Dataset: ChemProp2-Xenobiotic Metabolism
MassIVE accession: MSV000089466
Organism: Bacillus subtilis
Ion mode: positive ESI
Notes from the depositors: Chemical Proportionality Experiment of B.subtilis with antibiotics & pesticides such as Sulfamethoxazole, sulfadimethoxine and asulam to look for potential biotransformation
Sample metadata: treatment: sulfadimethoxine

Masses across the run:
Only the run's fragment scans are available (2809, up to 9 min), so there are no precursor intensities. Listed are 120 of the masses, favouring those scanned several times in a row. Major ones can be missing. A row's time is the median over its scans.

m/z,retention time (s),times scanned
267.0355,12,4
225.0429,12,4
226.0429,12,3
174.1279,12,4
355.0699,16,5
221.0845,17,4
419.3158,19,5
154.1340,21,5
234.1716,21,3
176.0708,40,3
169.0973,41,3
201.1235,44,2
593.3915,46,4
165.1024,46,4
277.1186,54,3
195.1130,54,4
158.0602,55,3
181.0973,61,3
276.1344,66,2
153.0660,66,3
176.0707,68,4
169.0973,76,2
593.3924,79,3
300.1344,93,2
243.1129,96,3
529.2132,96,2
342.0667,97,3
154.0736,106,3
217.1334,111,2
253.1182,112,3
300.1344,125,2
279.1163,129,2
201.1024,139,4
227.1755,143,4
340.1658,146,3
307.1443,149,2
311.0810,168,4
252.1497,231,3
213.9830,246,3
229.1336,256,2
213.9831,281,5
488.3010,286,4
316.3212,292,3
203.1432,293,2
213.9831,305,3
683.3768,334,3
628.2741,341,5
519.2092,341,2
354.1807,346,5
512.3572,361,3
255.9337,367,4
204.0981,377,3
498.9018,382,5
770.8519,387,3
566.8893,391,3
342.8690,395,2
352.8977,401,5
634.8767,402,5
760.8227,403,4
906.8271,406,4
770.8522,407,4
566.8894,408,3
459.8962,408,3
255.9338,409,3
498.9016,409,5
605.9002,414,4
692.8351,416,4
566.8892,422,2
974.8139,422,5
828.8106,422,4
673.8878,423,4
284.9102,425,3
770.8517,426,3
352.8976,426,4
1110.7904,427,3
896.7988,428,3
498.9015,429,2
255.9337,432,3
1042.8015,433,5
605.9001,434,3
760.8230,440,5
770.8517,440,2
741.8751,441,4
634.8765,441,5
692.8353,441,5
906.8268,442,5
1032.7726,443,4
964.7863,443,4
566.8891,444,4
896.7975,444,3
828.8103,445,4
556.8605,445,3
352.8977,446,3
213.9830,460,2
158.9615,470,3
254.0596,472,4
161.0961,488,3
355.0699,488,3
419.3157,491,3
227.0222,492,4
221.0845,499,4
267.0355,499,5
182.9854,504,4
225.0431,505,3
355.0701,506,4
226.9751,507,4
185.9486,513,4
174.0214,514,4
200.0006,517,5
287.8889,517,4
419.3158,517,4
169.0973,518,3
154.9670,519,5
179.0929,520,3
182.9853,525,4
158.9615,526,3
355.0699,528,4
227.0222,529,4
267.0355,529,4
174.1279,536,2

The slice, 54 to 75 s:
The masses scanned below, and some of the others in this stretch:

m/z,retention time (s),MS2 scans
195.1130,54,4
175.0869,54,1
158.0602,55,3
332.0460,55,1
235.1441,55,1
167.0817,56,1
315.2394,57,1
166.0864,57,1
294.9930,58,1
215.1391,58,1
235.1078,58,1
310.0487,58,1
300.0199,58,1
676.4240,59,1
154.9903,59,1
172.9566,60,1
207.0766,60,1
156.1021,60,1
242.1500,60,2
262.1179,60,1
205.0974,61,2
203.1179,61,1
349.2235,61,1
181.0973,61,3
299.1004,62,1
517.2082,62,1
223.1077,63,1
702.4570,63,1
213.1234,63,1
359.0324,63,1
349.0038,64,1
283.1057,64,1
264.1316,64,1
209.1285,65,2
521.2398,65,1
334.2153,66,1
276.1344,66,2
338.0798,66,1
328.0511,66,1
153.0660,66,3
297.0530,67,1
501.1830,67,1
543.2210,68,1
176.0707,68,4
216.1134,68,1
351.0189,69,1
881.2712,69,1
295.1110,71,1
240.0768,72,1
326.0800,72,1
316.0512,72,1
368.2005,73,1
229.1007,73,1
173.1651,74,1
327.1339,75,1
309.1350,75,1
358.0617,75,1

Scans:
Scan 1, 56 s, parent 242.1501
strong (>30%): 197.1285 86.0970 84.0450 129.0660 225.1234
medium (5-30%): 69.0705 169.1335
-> Tentatively CC(C)CC1NC(=O)C(CCC(N)=O)NC1=O or a related isomer (C11H19N3O3, [M+H]+).
Annotated peaks:
- 69.0705 C5H9+
- 84.0450 C4H6NO+
- 86.0970 C5H12N+
- 129.0660 C5H9N2O2+
- 169.1335 C9H17N2O+ loss of C2H3NO2
- 197.1285 C10H17N2O2+ loss of CH3NO
- 225.1234 C11H17N2O3+ loss of NH3

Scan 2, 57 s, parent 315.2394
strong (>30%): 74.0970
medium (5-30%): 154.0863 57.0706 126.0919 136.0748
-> Small ions: 154.0863 C8H12NO2+, 126.0919 C7H12NO+. Formula: undetermined. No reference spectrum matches.

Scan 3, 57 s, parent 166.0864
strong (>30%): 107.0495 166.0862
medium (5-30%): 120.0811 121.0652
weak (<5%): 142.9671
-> Ion formula C9H12NO2+; adduct and structure open.
Annotated peaks:
- 107.0495 C7H7O+ loss of C2H5NO
- 120.0811 C8H10N+ loss of CH2O2
- 121.0652 C8H9O+ loss of CH3NO
- 166.0862 C9H12NO2+ (precursor)

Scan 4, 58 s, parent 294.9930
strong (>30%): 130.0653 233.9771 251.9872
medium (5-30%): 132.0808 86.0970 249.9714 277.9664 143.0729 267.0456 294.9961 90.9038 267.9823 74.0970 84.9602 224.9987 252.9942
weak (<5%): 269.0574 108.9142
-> Mass differences fit NH3 to 277.9664, HNCO to 251.9872, CH3NO to 249.9714. Small ions: 86.0970 C5H12N+, 74.0970 C4H12N+. Possible markers: 86.0970 (leucine or isoleucine immonium). Formula: undetermined. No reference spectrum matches.

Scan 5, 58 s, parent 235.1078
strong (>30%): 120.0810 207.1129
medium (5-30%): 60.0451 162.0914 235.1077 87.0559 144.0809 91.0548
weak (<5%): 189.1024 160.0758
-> Tentatively CYCLO(-PHE-SER), O=C1NC(Cc2ccccc2)C(=O)NC1CO or a related isomer (C12H14N2O3, [M+H]+).
Annotated peaks:
- 60.0451 C2H6NO+
- 87.0559 C3H7N2O+
- 91.0548 C7H7+
- 120.0810 C8H10N+
- 144.0809 C10H10N+ loss of C2H5NO3
- 160.0758 C10H10NO+ loss of C2H5NO2
- 162.0914 C10H12NO+ loss of C2H3NO2
- 189.1024 C11H13N2O+ loss of CH2O2
- 207.1129 C11H15N2O2+ loss of CO
- 235.1077 C12H15N2O3+ (precursor)

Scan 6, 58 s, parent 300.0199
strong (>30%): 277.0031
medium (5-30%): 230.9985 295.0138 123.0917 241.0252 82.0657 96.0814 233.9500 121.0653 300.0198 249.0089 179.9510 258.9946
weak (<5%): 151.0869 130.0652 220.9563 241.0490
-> Small ions: 96.0814 C6H10N+, 82.0657 C5H8N+. Formula: undetermined. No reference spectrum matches.

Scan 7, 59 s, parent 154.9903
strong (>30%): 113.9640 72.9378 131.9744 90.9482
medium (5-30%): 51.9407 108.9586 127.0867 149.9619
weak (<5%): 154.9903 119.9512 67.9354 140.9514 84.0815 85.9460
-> Reads as inorganic or metal-containing ion.

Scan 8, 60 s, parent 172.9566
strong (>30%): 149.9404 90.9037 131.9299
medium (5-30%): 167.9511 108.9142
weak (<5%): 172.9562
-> Reads as inorganic or metal-containing ion.

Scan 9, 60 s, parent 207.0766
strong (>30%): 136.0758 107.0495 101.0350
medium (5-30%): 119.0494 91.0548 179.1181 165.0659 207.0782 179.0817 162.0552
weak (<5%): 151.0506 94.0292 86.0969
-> Ion formula C10H11N2O3+; adduct and structure open.
Annotated peaks:
- 91.0548 C7H7+
- 94.0292 C5H4NO+
- 101.0350 C3H5N2O2+
- 107.0495 C7H7O+
- 119.0494 C8H7O+ loss of C2H4N2O2
- 136.0758 C8H10NO+ loss of C2HNO2
- 151.0506 C7H7N2O2+ loss of C3H4O
- 162.0552 C9H8NO2+ loss of CH3NO
- 165.0659 C8H9N2O2+ loss of C2H2O
- 179.0817 C9H11N2O2+ loss of CO
- 207.0782 C10H11N2O3+ (precursor)

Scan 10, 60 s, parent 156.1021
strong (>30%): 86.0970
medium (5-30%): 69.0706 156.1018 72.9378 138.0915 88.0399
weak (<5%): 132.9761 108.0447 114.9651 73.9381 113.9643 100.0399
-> Ion C8H14NO2+, likely [M+H]+ of C8H13NO2; structure open.
Annotated peaks:
- 69.0706 C5H9+ loss of C3H5NO2
- 86.0970 C5H12N+ loss of C3H2O2
- 88.0399 C3H6NO2+ loss of C5H8
- 108.0447 C6H6NO+
- 138.0915 C8H12NO+ loss of H2O
- 156.1018 C8H14NO2+ (precursor)
Possible structures for C8H13NO2 [M+H]+ (probability):
- 2-butan-2-yl-3-hydroxy-1,2-dihydropyrrol-5-one, CCC(C)C1NC(=O)C=C1O 0.08
- 3-hydroxy-2-(2-methylpropyl)-1,2-dihydropyrrol-5-one, CC(C)CC1NC(=O)C=C1O 0.05
- other 0.87

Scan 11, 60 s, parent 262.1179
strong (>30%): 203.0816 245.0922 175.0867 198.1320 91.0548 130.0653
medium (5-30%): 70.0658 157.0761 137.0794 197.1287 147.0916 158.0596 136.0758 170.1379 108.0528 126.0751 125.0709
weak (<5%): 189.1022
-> Ion C13H16N3O3+, likely [M+H]+ of C13H15N3O3; structure open.
Annotated peaks:
- 70.0658 C4H8N+
- 91.0548 C7H7+
- 125.0709 C6H9N2O+
- 130.0653 C9H8N+
- 136.0758 C8H10NO+
- 147.0916 C9H11N2+
- 157.0761 C10H9N2+
- 158.0596 C10H8NO+
- 175.0867 C10H11N2O+ loss of C3H5NO2
- 189.1022 C11H13N2O+ loss of C2H3NO2
- 203.0816 C11H11N2O2+ loss of C2H5NO
- 245.0922 C13H13N2O3+ loss of NH3

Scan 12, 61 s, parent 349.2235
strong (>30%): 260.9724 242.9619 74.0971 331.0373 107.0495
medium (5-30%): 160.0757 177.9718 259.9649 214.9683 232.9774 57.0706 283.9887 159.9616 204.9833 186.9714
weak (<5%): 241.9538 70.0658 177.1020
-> Small ions: 160.0757 C10H10NO+, 107.0495 C7H7O+. Formula: undetermined. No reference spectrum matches.

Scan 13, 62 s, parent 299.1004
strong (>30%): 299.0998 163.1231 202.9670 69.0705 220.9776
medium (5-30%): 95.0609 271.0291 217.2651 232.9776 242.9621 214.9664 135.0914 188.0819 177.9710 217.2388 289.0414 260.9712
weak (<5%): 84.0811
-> Ion formula C14H16N2NaO4+; adduct and structure open. This ion alone may not settle the call.

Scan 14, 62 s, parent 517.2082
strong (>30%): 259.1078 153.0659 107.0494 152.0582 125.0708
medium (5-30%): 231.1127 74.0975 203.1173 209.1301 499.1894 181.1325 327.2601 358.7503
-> Tentative composition C28H29N4O6+.
Annotated peaks:
- 74.0975 C4H12N+
- 107.0494 C7H7O+
- 125.0708 C6H9N2O+
- 152.0582 C7H8N2O2+•
- 153.0659 C7H9N2O2+
- 203.1173 C12H15N2O+
- 231.1127 C13H15N2O2+
- 259.1078 C14H15N2O3+

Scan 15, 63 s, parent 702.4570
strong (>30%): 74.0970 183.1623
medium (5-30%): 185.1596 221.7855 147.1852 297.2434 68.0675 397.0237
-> Small ions: 74.0970 C4H12N+. Candidate ion formulas, none certain: C40H64NO9+, score 0.10. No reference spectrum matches.

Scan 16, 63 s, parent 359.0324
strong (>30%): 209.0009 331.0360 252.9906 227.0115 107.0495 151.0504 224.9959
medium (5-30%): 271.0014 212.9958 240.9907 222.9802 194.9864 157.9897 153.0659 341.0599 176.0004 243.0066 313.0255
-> Small ions: 153.0659 C7H9N2O2+, 107.0495 C7H7O+. Formula: undetermined. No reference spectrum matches.

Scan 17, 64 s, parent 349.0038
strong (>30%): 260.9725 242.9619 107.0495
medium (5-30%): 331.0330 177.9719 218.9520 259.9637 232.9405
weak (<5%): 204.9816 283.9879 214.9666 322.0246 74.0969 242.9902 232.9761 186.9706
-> Reads as inorganic or metal-containing ion.

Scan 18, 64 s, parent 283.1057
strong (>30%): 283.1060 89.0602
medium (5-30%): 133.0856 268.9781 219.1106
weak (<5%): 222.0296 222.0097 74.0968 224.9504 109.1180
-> Tentatively cyclo(tyrosyl-prolyl), O=C1NC(Cc2ccc(O)cc2)C(=O)N2CCCC12 or a related isomer (C14H16N2O3, [M+Na]+).
Annotated peaks:
- 74.0968 C4H12N+
- 283.1060 C14H16N2NaO3+ (precursor)

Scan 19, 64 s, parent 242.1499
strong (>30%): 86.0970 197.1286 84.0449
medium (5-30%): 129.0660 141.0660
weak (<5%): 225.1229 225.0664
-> Tentatively CC(C)CC1NC(=O)C(CCC(N)=O)NC1=O or a related isomer (C11H19N3O3, [M+H]+).
Annotated peaks:
- 84.0449 C4H6NO+
- 86.0970 C5H12N+
- 129.0660 C5H9N2O2+
- 141.0660 C6H9N2O2+
- 197.1286 C10H17N2O2+ loss of CH3NO
- 225.1229 C11H17N2O3+ loss of NH3

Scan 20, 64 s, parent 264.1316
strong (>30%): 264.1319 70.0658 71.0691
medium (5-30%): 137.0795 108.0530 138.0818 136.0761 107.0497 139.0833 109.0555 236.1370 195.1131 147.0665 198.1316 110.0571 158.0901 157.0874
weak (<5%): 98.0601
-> Elutes with scan 1, and together they fit one molecule, C11H19N3O3, as [M+H]+ there and [M+Na]+ here. Tentatively CC(C)CC1NC(=O)C(CCC(N)=O)NC1=O or a related isomer (C11H19N3O3, [M+Na]+). Class: Carboxylic acids and derivatives. This ion alone may not settle the call.
Annotated peaks:
- 70.0658 C4H8N+
- 98.0601 C5H8NO+
- 107.0497 C7H7O+
- 108.0530 C3H7N3Na+
- 136.0761 C8H10NO+
- 158.0901 C4H13N3NaO2+
- 195.1131 C10H15N2O2+ loss of CH4NNaO
- 236.1370 C10H19N3NaO2+ loss of CO
- 264.1319 C11H19N3NaO3+ (precursor)

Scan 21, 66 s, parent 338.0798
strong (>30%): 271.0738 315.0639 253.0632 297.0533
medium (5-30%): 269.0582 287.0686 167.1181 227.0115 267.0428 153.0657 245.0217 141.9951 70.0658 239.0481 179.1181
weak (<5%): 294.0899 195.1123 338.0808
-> Small ions: 153.0657 C7H9N2O2+. Formula: undetermined. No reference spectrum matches.

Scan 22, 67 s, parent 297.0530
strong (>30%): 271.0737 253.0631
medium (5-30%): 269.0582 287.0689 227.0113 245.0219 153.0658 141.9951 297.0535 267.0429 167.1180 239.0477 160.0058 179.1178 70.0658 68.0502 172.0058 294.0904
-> Probably not a sample metabolite as such: iron adduct ion, FeC11H17N2O4+.

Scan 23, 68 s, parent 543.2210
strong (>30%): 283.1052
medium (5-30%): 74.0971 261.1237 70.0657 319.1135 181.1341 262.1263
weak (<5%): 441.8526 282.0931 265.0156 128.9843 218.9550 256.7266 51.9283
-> Appears at about the same time as scan 18, and the two masses fit one molecule, C14H16N2O3, as [M+Na]+ there and [2M+Na]+ here. So this ion is probably C28H32N4NaO6+.
Annotated peaks:
- 70.0657 C4H8N+
- 74.0971 C4H12N+
- 181.1341 C10H17N2O+
- 261.1237 C14H17N2O3+
- 283.1052 C14H16N2NaO3+

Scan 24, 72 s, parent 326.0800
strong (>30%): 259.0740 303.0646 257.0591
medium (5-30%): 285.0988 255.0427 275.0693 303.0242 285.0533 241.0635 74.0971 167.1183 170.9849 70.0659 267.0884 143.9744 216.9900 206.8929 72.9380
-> Probably not a sample metabolite as such: iron adduct ion, FeC12H20N3O4+.

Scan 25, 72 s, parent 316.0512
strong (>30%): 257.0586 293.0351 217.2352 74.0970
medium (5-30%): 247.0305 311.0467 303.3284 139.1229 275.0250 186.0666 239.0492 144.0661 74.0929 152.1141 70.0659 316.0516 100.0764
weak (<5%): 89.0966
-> Probably not a sample metabolite as such: iron adduct ion, FeC14H16N2O3+.

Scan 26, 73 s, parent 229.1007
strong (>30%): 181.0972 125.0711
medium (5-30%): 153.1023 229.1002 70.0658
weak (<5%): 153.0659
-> Ion formula C10H17N2O2S+; adduct and structure open.
Annotated peaks:
- 70.0658 C4H8N+
- 125.0711 C6H9N2O+
- 153.1023 C8H13N2O+ loss of C2H4OS
- 181.0972 C9H13N2O2+ loss of CH4S
- 229.1002 C10H17N2O2S+ (precursor)

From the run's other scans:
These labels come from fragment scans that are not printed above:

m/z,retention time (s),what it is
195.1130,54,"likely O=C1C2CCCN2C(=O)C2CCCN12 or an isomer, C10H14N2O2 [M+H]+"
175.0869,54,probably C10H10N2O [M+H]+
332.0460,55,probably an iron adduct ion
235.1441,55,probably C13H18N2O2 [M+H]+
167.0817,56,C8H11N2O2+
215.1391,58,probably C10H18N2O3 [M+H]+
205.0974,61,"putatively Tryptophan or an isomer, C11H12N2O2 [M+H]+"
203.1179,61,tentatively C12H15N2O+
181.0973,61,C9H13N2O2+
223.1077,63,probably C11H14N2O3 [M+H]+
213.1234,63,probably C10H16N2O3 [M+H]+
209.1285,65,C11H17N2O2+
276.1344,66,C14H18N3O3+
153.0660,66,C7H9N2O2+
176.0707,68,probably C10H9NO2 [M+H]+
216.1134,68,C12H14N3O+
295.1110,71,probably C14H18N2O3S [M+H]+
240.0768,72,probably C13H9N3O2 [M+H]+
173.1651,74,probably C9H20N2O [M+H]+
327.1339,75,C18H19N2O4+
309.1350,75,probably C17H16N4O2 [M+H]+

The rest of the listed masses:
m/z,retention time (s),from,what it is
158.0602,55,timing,probably [M+H-NH3]+ of the molecule that gives 175.0869 (C10H10N2O)
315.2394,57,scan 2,unassigned
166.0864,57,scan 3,C9H12NO2+
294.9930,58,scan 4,unassigned
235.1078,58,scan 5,"tentatively CYCLO(-PHE-SER) or an isomer, C12H14N2O3 [M+H]+"
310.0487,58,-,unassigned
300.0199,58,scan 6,unassigned
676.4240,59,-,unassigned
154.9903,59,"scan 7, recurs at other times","probably an inorganic or metal-containing ion (perhaps background, or a peak's tail)"
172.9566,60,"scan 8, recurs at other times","probably an inorganic or metal-containing ion (perhaps background, or a peak's tail)"
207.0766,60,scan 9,C10H11N2O3+
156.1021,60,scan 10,probably C8H13NO2 [M+H]+
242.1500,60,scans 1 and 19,"tentatively CC(C)CC1NC(=O)C(CCC(N)=O)NC1=O or an isomer, C11H19N3O3 [M+H]+"
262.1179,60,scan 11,probably C13H15N3O3 [M+H]+
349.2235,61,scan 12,unassigned
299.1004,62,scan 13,probably C14H16N2NaO4+
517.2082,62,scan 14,tentatively C28H29N4O6+
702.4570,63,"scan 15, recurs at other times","unassigned (perhaps background, or a peak's tail)"
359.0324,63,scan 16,unassigned
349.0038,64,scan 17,probably an inorganic or metal-containing ion
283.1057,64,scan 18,"tentatively cyclo(tyrosyl-prolyl) or an isomer, C14H16N2O3 [M+Na]+"
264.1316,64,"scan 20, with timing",probably [M+Na]+ of the molecule that gives 242.1500 (tentatively CC(C)CC1NC(=O)C(CCC(N)=O)NC1=O or an isomer)
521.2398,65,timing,probably [2M+H]+ of the molecule that gives 283.1057 (tentatively cyclo(tyrosyl-prolyl) or an isomer)
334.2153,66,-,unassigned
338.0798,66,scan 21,unassigned
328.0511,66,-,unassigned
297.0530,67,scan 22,probably an iron adduct ion
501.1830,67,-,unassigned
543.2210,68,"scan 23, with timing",probably [2M+Na]+ of the molecule that gives 283.1057 (tentatively cyclo(tyrosyl-prolyl) or an isomer)
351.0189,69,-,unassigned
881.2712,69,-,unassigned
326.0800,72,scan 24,probably an iron adduct ion
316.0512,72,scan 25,probably an iron adduct ion
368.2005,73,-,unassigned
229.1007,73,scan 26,C10H17N2O2S+
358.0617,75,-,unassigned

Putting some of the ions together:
- At 54 s, 2 masses probably come from one molecule, C10H10N2O: 175.0869 [M+H]+ and 158.0602 [M+H-NH3]+.
- At 60 s, 2 masses probably come from one molecule, tentatively CC(C)CC1NC(=O)C(CCC(N)=O)NC1=O or an isomer (C11H19N3O3): 242.1500 [M+H]+ and 264.1316 [M+Na]+.
- At 64 s, 3 masses probably come from one molecule, tentatively cyclo(tyrosyl-prolyl) or an isomer (C14H16N2O3): 283.1057 [M+Na]+, 521.2398 [2M+H]+ and 543.2210 [2M+Na]+.